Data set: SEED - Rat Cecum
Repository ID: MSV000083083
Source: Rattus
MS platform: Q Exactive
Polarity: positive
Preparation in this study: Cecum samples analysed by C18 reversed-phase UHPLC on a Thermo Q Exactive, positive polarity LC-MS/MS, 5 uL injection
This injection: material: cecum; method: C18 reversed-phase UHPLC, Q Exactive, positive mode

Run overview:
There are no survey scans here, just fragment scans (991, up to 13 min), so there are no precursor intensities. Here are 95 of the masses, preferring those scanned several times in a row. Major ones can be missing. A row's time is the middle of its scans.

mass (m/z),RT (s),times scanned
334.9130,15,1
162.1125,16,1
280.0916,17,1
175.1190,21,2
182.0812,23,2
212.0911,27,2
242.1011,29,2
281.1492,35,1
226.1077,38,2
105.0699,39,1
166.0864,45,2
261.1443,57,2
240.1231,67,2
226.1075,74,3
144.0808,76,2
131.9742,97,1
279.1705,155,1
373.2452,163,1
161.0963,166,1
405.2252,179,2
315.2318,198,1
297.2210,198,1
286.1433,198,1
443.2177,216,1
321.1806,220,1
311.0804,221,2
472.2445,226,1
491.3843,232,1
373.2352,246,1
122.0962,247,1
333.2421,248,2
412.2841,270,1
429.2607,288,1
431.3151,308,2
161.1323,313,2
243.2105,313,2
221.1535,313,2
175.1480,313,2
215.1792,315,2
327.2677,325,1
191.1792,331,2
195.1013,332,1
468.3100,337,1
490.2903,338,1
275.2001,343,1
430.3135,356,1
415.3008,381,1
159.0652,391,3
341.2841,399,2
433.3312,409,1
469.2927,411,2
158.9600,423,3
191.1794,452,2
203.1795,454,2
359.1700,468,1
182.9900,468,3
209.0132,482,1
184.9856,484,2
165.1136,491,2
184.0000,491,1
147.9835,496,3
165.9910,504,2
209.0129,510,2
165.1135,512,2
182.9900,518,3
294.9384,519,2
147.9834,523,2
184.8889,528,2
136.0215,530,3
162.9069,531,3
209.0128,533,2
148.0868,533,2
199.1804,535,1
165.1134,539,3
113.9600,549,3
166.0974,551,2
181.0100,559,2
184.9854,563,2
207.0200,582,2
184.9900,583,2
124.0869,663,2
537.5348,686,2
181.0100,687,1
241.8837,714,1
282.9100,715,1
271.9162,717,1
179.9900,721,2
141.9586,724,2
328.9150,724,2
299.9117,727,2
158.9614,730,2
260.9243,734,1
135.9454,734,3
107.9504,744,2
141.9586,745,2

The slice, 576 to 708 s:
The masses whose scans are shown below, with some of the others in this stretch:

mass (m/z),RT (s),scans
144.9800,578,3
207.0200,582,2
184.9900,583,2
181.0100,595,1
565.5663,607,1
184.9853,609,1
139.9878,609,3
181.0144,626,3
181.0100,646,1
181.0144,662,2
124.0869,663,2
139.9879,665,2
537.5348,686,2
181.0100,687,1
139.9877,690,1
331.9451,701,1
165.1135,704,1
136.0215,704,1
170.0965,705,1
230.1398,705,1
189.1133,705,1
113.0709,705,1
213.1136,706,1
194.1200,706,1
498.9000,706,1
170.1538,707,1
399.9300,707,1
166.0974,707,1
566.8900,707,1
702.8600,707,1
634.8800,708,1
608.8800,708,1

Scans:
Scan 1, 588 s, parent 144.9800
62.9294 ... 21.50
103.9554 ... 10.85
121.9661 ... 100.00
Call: Reads as inorganic or metal-containing ion. A better scan would help confirm this. Confidence 0.78.

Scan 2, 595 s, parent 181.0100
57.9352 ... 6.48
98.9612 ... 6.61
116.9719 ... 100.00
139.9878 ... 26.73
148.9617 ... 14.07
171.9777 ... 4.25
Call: Reads as inorganic or metal-containing ion. Confidence 0.80.

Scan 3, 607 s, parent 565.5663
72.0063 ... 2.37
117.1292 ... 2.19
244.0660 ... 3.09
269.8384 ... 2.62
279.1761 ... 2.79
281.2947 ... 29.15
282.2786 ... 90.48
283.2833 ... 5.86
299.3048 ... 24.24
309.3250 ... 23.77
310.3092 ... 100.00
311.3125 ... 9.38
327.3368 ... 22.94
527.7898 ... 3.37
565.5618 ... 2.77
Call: [M+H]+ of C36H72N2O2; probably N-[2-(hexadecanoylamino)ethyl]octadecanamide, CCCCCCCCCCCCCCCCCC(=O)NCCNC(=O)CCCCCCCCCCCCCCC or a near isomer. Confidence 0.73. Class: Fatty Acyls.
Annotated peaks: 281.2947 C18H37N2+; 282.2786 C18H36NO+; 299.3048 C18H39N2O+; 310.3092 C20H40NO+; 327.3368 C20H43N2O+; 565.5618 C36H73N2O2+ precursor

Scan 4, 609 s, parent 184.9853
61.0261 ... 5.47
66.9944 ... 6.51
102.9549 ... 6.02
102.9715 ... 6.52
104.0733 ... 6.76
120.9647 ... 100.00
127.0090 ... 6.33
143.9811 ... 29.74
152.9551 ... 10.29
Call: Reads as inorganic or metal-containing ion. Confidence 0.80.

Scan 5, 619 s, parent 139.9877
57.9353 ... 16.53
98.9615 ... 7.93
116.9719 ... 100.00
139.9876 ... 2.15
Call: Reads as inorganic or metal-containing ion. Confidence 0.80.

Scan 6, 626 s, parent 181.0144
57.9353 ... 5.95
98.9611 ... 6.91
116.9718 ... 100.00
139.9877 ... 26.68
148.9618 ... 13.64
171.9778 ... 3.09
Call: Reads as inorganic or metal-containing ion. Confidence 0.80.

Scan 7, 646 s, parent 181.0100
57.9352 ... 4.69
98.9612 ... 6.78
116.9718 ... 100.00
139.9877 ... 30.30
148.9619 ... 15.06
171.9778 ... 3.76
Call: Reads as inorganic or metal-containing ion. Confidence 0.80.

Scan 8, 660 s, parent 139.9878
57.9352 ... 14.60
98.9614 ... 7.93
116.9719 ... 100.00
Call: Reads as inorganic or metal-containing ion. Confidence 0.80.

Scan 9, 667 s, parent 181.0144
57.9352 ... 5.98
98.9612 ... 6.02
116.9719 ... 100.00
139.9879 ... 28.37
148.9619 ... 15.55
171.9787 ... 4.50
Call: Reads as inorganic or metal-containing ion. Confidence 0.80.

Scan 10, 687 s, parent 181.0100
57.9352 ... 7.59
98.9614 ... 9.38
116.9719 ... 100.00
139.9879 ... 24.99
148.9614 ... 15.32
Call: Reads as inorganic or metal-containing ion. Confidence 0.80.

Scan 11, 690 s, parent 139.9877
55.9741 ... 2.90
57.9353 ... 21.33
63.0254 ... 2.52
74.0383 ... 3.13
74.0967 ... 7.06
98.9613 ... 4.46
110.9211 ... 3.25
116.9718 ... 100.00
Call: Reads as inorganic or metal-containing ion. A better scan would help confirm this. Confidence 0.78.

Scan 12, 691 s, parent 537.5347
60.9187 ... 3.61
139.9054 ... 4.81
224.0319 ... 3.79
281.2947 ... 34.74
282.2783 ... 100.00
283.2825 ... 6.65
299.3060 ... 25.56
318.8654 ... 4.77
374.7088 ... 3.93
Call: [M+H]+ of C34H68N2O2; a weak lead is N-[2-(hexadecanoylamino)ethyl]hexadecanamide, CCCCCCCCCCCCCCCC(=O)NCCNC(=O)CCCCCCCCCCCCCCC or something close to it. Confidence 0.67. Class: Fatty Acyls.
Annotated peaks: 281.2947 C18H37N2+; 282.2783 C18H36NO+; 299.3060 C18H39N2O+

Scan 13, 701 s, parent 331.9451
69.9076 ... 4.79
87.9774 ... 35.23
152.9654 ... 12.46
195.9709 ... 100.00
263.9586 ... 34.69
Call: Reads as inorganic or metal-containing ion. Confidence 0.80.

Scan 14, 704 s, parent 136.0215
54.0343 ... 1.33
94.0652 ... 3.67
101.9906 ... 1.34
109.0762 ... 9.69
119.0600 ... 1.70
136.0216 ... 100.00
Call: Best ion formula, uncertain: C7H6NS+.

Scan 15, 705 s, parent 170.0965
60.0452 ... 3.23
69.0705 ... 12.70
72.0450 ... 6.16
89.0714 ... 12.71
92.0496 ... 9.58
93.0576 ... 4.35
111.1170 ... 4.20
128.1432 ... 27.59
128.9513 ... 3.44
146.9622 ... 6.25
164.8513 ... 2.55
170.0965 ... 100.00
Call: Composition C12H12N+; not identified further.

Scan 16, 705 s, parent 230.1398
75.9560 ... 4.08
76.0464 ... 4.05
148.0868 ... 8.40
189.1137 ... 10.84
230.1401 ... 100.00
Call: Best ion formula, uncertain: C12H16N5+. Confidence 0.81.
Annotated peaks: 148.0868 C8H10N3+; 189.1137 C10H13N4+; 230.1401 C12H16N5+ precursor

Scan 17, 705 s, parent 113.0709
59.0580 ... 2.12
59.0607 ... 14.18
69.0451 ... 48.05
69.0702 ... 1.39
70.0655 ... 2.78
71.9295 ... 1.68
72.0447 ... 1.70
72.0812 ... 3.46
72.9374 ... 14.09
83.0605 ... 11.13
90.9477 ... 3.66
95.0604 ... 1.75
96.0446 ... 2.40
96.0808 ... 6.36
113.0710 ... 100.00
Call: Likely formula C5H8N2O ([M+H]+, ion C5H9N2O+). Confidence 0.87.
Annotated peaks: 59.0607 C2H7N2+; 69.0451 C3H5N2+; 70.0655 C4H8N+; 83.0605 C4H7N2+; 96.0446 C5H6NO+; 113.0710 C5H9N2O+ precursor
Chance of each structure for C5H8N2O [M+H]+: 0.17 OCCn1ccnc1; 0.83 not listed

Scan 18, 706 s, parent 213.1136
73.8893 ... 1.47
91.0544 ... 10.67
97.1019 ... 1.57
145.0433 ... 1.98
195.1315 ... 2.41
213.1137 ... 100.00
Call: Best ion formula, uncertain: C12H13N4+. Confidence 0.61.
Annotated peaks: 91.0544 C7H7+; 213.1137 C12H13N4+ precursor

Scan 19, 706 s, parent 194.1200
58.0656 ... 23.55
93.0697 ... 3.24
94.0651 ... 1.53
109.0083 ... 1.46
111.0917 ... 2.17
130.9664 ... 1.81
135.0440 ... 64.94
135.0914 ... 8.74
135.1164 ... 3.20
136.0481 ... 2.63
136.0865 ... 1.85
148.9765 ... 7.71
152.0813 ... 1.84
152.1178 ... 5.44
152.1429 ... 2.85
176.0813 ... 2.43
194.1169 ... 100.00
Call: Fragments with one fitting formula: 58.0656 C3H8N+.

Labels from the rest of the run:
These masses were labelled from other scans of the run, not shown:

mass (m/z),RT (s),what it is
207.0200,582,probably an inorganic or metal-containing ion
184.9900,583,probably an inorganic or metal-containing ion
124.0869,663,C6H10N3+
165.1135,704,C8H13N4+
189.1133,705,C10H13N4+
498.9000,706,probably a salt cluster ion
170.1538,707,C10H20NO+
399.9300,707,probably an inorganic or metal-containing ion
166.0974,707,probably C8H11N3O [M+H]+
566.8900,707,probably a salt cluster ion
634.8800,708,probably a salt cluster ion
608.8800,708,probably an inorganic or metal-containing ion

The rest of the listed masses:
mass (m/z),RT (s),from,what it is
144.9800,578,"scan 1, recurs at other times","probably an inorganic or metal-containing ion (perhaps background, or a peak's tail)"
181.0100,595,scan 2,probably an inorganic or metal-containing ion
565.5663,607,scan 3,"likely N-[2-(hexadecanoylamino)ethyl]octadecanamide or an isomer, C36H72N2O2 [M+H]+, usually a lab contaminant"
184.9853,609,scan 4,probably an inorganic or metal-containing ion
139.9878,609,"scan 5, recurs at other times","probably an inorganic or metal-containing ion (perhaps background, or a peak's tail)"
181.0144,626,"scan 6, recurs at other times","probably an inorganic or metal-containing ion (perhaps background, or a peak's tail)"
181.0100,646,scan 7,probably an inorganic or metal-containing ion
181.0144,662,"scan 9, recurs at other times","probably an inorganic or metal-containing ion (perhaps background, or a peak's tail)"
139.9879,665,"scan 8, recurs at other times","probably an inorganic or metal-containing ion (perhaps background, or a peak's tail)"
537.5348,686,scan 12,"tentatively N-[2-(hexadecanoylamino)ethyl]hexadecanamide or an isomer, C34H68N2O2 [M+H]+, usually a lab contaminant"
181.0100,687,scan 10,probably an inorganic or metal-containing ion
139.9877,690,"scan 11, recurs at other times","probably an inorganic or metal-containing ion (perhaps background, or a peak's tail)"
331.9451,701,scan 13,probably an inorganic or metal-containing ion
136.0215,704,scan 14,tentatively C7H6NS+
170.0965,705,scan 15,probably C12H12N+
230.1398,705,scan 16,tentatively C12H16N5+
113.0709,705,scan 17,probably C5H8N2O [M+H]+
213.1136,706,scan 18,tentatively C12H13N4+
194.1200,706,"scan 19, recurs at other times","not assigned (perhaps background, or a peak's tail)"
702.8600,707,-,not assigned